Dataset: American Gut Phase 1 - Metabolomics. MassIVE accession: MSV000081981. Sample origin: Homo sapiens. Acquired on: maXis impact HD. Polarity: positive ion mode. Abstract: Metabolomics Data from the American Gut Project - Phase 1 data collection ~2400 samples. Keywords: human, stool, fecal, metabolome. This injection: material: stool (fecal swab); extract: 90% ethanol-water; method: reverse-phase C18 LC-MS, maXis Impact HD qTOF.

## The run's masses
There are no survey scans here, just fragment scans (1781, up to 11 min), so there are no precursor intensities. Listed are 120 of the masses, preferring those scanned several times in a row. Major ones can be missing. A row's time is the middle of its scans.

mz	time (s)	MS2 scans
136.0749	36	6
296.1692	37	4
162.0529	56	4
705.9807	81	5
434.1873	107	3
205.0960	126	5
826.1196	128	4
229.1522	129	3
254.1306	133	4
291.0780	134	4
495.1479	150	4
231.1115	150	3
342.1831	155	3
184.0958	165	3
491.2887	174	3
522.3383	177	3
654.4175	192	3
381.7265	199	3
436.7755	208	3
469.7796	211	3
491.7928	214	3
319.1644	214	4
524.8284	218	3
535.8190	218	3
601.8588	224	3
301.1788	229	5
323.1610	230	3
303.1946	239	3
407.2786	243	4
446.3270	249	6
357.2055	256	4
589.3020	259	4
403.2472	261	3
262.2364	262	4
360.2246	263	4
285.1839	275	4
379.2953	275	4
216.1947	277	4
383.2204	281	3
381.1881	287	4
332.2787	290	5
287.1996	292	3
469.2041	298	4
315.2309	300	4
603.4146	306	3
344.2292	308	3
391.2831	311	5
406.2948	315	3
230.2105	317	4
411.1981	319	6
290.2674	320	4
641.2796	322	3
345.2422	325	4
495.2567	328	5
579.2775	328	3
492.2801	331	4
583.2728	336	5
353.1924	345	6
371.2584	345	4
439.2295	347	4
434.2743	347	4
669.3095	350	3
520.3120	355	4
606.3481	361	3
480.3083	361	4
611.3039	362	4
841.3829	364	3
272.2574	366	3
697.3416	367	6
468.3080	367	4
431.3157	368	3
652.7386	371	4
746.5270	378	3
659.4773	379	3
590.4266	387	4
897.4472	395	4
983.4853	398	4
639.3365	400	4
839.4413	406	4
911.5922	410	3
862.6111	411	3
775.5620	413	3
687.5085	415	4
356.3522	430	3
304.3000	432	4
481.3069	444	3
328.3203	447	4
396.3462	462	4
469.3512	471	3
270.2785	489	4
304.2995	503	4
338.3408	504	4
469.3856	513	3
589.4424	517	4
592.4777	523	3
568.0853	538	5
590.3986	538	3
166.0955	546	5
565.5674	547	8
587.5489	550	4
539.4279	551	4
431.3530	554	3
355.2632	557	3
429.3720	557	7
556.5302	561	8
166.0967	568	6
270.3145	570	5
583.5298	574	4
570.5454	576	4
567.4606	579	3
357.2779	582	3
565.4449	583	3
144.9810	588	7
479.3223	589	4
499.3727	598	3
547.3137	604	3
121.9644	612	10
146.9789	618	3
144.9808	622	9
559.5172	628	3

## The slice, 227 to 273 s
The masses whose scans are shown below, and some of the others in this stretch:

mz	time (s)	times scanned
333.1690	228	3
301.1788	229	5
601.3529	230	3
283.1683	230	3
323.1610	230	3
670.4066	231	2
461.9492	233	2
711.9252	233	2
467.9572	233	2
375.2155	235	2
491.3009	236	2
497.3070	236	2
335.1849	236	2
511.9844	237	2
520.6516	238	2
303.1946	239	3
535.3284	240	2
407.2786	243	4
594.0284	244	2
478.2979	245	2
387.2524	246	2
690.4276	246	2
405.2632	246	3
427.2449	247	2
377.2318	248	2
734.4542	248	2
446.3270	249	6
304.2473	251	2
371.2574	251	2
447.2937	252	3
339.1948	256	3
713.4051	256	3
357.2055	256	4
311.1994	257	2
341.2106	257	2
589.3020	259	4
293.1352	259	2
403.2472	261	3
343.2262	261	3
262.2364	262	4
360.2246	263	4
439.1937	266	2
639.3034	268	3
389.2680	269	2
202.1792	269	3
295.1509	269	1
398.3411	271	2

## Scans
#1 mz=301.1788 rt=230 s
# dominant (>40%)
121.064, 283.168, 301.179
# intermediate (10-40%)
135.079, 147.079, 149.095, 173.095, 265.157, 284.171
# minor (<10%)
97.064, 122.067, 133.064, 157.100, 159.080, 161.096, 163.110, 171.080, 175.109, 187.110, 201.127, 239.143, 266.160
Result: Ion formula C19H25O3+; adduct and structure open. Likely class: Steroids and steroid derivatives.
Peak formulas, by exact mass: 301.179: precursor; 283.168: C19H23O2+; 265.157: C19H21O+; 239.143: C17H19O+; 201.127: C14H17O+; 187.110: C13H15O+; 173.095: C12H13O+; 171.080: C12H11O+; 163.110: C11H15O+; 159.080: C11H11O+; 157.100: C12H13+; 149.095: C10H13O+; 147.079: C10H11O+; 135.079: C9H11O+; 133.064: C9H9O+; 121.064: C8H9O+; 97.064: C6H9O+

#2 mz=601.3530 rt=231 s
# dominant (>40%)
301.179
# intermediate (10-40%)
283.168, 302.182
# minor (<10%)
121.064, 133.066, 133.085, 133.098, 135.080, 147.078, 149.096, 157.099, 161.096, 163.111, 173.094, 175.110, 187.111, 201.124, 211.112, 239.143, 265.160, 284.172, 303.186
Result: Ion formula C38H49O6+; adduct and structure open. Likely class: Steroids and steroid derivatives.
Peak formulas, by exact mass: 301.179: C19H25O3+; 283.168: C19H23O2+; 173.094: C12H13O+; 149.096: C10H13O+; 121.064: C8H9O+

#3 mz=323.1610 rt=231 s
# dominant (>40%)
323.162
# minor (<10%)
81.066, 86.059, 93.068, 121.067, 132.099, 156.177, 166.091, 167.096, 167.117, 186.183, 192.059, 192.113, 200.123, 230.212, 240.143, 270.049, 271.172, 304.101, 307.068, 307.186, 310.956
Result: Ion formula C19H24NaO3+; adduct and structure open. This ion alone may not settle the call.

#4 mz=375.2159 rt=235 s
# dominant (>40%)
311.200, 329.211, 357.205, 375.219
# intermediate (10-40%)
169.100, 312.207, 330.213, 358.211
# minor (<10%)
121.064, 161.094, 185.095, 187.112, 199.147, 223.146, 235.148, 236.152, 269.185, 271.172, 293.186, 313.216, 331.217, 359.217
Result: C22H31O5+; most likely C22H30O5 as [M+H]+. No structure assigned.
Peak formulas, by exact mass: 375.219: precursor; 357.205: C22H29O4+; 329.211: C21H29O3+; 313.216: C21H29O2+; 312.207: C21H28O2+•; 311.200: C21H27O2+; 223.146: C17H19+; 199.147: C15H19+; 185.095: C13H13O+; 169.100: C13H13+; 121.064: C8H9O+

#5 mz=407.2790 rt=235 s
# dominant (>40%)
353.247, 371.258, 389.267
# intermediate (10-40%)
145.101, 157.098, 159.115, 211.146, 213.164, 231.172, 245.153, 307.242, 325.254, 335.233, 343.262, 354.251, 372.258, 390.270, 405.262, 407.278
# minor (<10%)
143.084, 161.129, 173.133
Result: C24H38O5, [M+H]+: 3-alpha-7-beta-12-keto or an isomer (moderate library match). CC(CCC(=O)O)C1CCC2C3C(O)CC4CC(O)CCC4(C)C3CC(=O)C12C. (Steroids and steroid derivatives).
Peak formulas, by exact mass: 407.278: precursor; 389.267: C24H37O4+; 371.258: C24H35O3+; 353.247: C24H33O2+; 343.262: C23H35O2+; 335.233: C24H31O+; 245.153: C16H21O2+; 231.172: C16H23O+; 213.164: C16H21+; 211.146: C16H19+; 143.084: C11H11+

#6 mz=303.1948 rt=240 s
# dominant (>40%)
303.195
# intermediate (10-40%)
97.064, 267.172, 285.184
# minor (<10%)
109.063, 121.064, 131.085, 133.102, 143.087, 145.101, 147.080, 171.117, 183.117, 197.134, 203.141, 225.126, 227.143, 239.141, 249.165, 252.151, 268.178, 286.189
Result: Ion formula C19H27O3+; adduct and structure open.
Peak formulas, by exact mass: 303.195: precursor; 285.184: C19H25O2+; 267.172: C19H23O+; 239.141: C17H19O+; 227.143: C16H19O+; 225.126: C16H17O+; 203.141: C14H19O+; 183.117: C14H15+; 147.080: C10H11O+; 145.101: C11H13+; 131.085: C10H11+; 121.064: C8H9O+; 97.064: C6H9O+

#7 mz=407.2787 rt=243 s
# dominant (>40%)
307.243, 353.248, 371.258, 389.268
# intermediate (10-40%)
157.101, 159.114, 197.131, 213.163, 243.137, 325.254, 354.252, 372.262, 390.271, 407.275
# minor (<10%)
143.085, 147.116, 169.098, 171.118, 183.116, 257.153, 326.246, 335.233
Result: Level 3: C24H38O5 | [M+H]+ | 3-alpha-7-beta-12-keto or isomer | CC(CCC(=O)O)C1CCC2C3C(O)CC4CC(O)CCC4(C)C3CC(=O)C12C. Belongs to Lipids and lipid-like molecules / Steroids and steroid derivatives.
Peak formulas, by exact mass: 407.275: precursor; 389.268: C24H37O4+; 371.258: C24H35O3+; 353.248: C24H33O2+; 335.233: C24H31O+; 213.163: C16H21+; 197.131: C15H17+; 183.116: C14H15+; 157.101: C12H13+; 147.116: C11H15+; 143.085: C11H11+

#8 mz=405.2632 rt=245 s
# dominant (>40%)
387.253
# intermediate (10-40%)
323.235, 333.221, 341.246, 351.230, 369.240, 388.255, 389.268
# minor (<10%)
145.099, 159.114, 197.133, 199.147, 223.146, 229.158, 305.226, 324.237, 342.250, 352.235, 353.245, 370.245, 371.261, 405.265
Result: Formula C24H36O5, ion [M+H]+. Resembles 3a-7,12-diketo-cholanic-acid (CC(CCC(=O)O)C1CCC2C3C(=O)CC4CC(O)CCC4(C)C3CC(=O)C12C) but not peak for peak; possibly an isomer. The spectrum does not separate it from CC(CCC(=O)O)C1CCC2C3C(=O)C(=O)C4CC(O)CCC4(C)C3CCC12C. Class: Lipids and lipid-like molecules / Steroids and steroid derivatives.
Peak formulas, by exact mass: 405.265: precursor; 387.253: C24H35O4+; 369.240: C24H33O3+; 351.230: C24H31O2+; 341.246: C23H33O2+; 333.221: C24H29O+; 323.235: C23H31O+; 305.226: C23H29+; 199.147: C15H19+

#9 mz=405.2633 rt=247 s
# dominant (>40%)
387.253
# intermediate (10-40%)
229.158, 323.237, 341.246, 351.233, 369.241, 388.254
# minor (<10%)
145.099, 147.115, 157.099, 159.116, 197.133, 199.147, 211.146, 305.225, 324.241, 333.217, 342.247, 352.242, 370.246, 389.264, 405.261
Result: Level 3: C24H36O5 | [M+H]+ | 3a-7,12-diketo-cholanic-acid or isomer | C1(C(C)CCC(=O)O)CCC2C3C(=O)CC4CC(O)CCC4(C)C3CC(=O)C12C. Belongs to Steroids and steroid derivatives.
Peak formulas, by exact mass: 405.261: precursor; 387.253: C24H35O4+; 369.241: C24H33O3+; 341.246: C23H33O2+; 305.225: C23H29+; 211.146: C16H19+; 199.147: C15H19+

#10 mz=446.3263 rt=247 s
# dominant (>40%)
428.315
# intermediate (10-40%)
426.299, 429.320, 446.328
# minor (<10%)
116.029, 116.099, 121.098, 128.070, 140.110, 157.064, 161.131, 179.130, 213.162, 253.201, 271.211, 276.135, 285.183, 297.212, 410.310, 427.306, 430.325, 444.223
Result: Ion formula C27H44NO4+; adduct and structure open. Likely class: Steroids and steroid derivatives.
Peak formulas, by exact mass: 446.328: precursor; 428.315: C27H42NO3+; 161.131: C12H17+; 128.070: C6H10NO2+

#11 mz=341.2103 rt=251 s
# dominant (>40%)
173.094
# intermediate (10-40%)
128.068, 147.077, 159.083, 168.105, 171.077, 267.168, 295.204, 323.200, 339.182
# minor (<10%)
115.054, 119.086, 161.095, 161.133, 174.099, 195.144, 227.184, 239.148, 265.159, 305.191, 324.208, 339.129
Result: Mass differences fit CH2O2 to 295.204. Fragments with one fitting formula: 119.086 C9H11+, 115.054 C9H7+.

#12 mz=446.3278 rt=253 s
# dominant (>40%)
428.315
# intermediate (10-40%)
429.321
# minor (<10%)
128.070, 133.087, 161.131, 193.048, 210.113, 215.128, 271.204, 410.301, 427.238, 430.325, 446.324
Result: Ion formula C27H44NO4+; adduct and structure open. Likely class: Steroids and steroid derivatives.
Peak formulas, by exact mass: 446.324: precursor; 428.315: C27H42NO3+; 128.070: C6H10NO2+

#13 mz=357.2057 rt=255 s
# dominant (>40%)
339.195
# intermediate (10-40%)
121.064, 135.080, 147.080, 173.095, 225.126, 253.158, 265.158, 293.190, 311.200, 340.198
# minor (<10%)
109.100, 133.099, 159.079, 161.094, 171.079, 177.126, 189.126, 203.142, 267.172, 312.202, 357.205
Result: Ion formula C22H29O4+; adduct and structure open. Likely class: Steroids and steroid derivatives.
Peak formulas, by exact mass: 357.205: precursor; 339.195: C22H27O3+; 311.200: C21H27O2+; 267.172: C19H23O+; 265.158: C19H21O+; 253.158: C18H21O+; 225.126: C16H17O+; 203.142: C14H19O+; 189.126: C13H17O+; 177.126: C12H17O+; 173.095: C12H13O+; 171.079: C12H11O+; 161.094: C11H13O+; 159.079: C11H11O+; 147.080: C10H11O+; 135.080: C9H11O+; 133.099: C10H13+; 121.064: C8H9O+; 109.100: C8H13+

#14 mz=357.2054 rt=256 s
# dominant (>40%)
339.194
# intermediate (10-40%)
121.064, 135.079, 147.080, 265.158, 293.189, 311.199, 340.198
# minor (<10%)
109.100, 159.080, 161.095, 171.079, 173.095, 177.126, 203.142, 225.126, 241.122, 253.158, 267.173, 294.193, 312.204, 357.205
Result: Ion formula C22H29O4+; adduct and structure open. Likely class: Steroids and steroid derivatives.
Peak formulas, by exact mass: 357.205: precursor; 339.194: C22H27O3+; 311.199: C21H27O2+; 293.189: C21H25O+; 267.173: C19H23O+; 265.158: C19H21O+; 253.158: C18H21O+; 241.122: C16H17O2+; 225.126: C16H17O+; 203.142: C14H19O+; 177.126: C12H17O+; 173.095: C12H13O+; 171.079: C12H11O+; 161.095: C11H13O+; 159.080: C11H11O+; 147.080: C10H11O+; 135.079: C9H11O+; 121.064: C8H9O+; 109.100: C8H13+

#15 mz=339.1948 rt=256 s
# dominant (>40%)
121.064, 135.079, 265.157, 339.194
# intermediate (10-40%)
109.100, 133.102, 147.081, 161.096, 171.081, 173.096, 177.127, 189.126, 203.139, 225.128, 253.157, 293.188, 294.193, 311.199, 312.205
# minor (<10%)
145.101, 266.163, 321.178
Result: Ion formula C22H27O3+; adduct and structure open. Likely class: Steroids and steroid derivatives.
Peak formulas, by exact mass: 339.194: precursor; 311.199: C21H27O2+; 293.188: C21H25O+; 265.157: C19H21O+; 253.157: C18H21O+; 189.126: C13H17O+; 177.127: C12H17O+; 173.096: C12H13O+; 161.096: C11H13O+; 145.101: C11H13+; 135.079: C9H11O+; 121.064: C8H9O+; 109.100: C8H13+

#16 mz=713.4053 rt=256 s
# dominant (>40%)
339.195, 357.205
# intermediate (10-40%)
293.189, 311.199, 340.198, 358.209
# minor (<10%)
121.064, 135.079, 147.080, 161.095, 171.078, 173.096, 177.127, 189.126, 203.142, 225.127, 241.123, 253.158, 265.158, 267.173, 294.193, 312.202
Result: Ion formula C44H57O8+; adduct and structure open. Likely class: Steroids and steroid derivatives.
Peak formulas, by exact mass: 357.205: C22H29O4+; 339.195: C22H27O3+; 311.199: C21H27O2+; 293.189: C21H25O+; 265.158: C19H21O+; 253.158: C18H21O+; 225.127: C16H17O+; 203.142: C14H19O+; 177.127: C12H17O+; 173.096: C12H13O+; 147.080: C10H11O+; 135.079: C9H11O+; 121.064: C8H9O+

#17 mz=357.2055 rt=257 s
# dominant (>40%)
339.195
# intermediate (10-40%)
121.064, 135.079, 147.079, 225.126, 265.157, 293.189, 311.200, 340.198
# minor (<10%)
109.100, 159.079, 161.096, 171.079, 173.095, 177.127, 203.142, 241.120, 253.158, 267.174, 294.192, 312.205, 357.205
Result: Ion formula C22H29O4+; adduct and structure open. Likely class: Steroids and steroid derivatives.
Peak formulas, by exact mass: 357.205: precursor; 339.195: C22H27O3+; 311.200: C21H27O2+; 293.189: C21H25O+; 265.157: C19H21O+; 253.158: C18H21O+; 241.120: C16H17O2+; 225.126: C16H17O+; 203.142: C14H19O+; 177.127: C12H17O+; 173.095: C12H13O+; 161.096: C11H13O+; 159.079: C11H11O+; 147.079: C10H11O+; 135.079: C9H11O+; 121.064: C8H9O+; 109.100: C8H13+

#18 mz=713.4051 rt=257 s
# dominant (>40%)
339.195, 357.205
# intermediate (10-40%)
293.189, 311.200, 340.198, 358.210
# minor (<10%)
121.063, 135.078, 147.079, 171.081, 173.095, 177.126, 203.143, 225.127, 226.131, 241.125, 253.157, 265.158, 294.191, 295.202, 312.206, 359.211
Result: Ion formula C44H57O8+; adduct and structure open. Likely class: Steroids and steroid derivatives.
Peak formulas, by exact mass: 357.205: C22H29O4+; 339.195: C22H27O3+; 311.200: C21H27O2+; 293.189: C21H25O+; 265.158: C19H21O+; 253.157: C18H21O+; 225.127: C16H17O+; 203.143: C14H19O+; 177.126: C12H17O+; 173.095: C12H13O+

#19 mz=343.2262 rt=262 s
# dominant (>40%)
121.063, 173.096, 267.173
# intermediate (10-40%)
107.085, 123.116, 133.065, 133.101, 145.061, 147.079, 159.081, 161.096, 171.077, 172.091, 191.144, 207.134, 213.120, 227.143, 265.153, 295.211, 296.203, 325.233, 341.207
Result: Ion formula C22H31O3+; adduct and structure open. Likely class: Steroids and steroid derivatives.
Peak formulas, by exact mass: 267.173: C19H23O+; 227.143: C16H19O+; 173.096: C12H13O+; 161.096: C11H13O+; 147.079: C10H11O+; 133.101: C10H13+; 123.116: C9H15+; 121.063: C8H9O+; 107.085: C8H11+
Ranked candidates for C22H30O3 [M+H]+: Endrisone, CC(=O)C1CCC2C3CC(C)C4=CC(=O)C=CC4(C)C3C(O)CC12C 25%; COc1ccc2c(c1)CC(C)C1C2CCC2(C)C(OC(C)=O)CCC12 11%; CC(=O)C1C(C)CC2C3CCC4=CC(=O)C=CC4(C)C3C(O)CC21C 11%; something else 53%

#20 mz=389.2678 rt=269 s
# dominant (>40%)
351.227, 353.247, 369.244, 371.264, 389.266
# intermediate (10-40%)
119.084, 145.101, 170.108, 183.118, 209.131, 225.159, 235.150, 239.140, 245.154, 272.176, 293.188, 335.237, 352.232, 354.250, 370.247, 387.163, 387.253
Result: C24H37O4+; most likely C24H36O4 as [M+H]+. No structure assigned.

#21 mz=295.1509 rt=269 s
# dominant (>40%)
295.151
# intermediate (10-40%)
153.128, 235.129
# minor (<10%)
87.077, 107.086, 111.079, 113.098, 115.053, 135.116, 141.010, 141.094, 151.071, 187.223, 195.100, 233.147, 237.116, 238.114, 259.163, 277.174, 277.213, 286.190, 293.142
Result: Ion formula probably C14H24NaO5+. This scan alone may not settle the call.

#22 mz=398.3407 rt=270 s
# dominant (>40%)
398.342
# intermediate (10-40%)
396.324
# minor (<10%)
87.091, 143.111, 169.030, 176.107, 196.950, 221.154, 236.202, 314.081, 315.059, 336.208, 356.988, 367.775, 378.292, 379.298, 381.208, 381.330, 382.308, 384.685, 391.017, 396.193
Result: Ion formula probably C27H44NO+.

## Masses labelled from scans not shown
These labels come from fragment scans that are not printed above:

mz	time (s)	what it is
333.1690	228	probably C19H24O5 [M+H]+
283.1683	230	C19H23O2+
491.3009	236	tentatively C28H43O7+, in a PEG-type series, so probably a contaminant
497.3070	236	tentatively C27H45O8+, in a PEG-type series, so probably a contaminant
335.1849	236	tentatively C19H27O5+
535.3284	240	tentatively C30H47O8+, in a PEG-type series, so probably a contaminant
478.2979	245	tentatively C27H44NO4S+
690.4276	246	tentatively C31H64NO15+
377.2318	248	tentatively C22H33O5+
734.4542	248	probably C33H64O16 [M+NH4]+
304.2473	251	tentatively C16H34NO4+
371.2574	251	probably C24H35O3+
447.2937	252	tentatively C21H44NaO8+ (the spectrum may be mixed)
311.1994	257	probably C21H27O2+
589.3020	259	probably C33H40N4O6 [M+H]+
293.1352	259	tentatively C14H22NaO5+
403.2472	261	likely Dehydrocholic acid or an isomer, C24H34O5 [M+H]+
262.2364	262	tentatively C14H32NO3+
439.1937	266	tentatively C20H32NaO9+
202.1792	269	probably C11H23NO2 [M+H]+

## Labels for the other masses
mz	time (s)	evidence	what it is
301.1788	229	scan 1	C19H25O3+
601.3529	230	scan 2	C38H49O6+
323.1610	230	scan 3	probably C19H24NaO3+
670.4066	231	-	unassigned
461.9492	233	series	likely an ethoxylated polymer, in a series 44.026 Da apart in neutral mass
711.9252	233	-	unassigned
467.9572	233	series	likely an ethoxylated polymer, in a series 44.026 Da apart in neutral mass
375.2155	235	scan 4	probably C22H30O5 [M+H]+
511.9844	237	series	likely an ethoxylated polymer, in a series 44.026 Da apart in neutral mass
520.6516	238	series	likely an ethoxylated polymer, in a series 44.026 Da apart in neutral mass
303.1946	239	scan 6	C19H27O3+
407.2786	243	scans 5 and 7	tentatively 3-alpha-7-beta-12-keto or an isomer, C24H38O5 [M+H]+
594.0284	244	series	likely an ethoxylated polymer, in a series 44.026 Da apart in neutral mass
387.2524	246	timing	probably [M+H-H2O]+ of the molecule that gives 405.2632 (tentatively 3a-7,12-diketo-cholanic-acid or an isomer)
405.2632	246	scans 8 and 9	tentatively 3a-7,12-diketo-cholanic-acid or an isomer, C24H36O5 [M+H]+
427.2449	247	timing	probably [M+Na]+ of the molecule that gives 405.2632 (tentatively 3a-7,12-diketo-cholanic-acid or an isomer)
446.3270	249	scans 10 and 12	C27H44NO4+
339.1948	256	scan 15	C22H27O3+
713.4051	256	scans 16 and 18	C44H57O8+
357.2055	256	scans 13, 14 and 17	C22H29O4+
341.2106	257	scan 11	unassigned
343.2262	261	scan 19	C22H31O3+
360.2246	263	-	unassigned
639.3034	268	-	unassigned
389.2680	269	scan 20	probably C24H36O4 [M+H]+
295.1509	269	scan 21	tentatively C14H24NaO5+
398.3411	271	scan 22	tentatively C27H44NO+

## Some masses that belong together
- At 246 s, 3 masses probably come from one molecule, tentatively 3a-7,12-diketo-cholanic-acid or an isomer (C24H36O5): 405.2632 [M+H]+, 427.2449 [M+Na]+ and 387.2524 [M+H-H2O]+.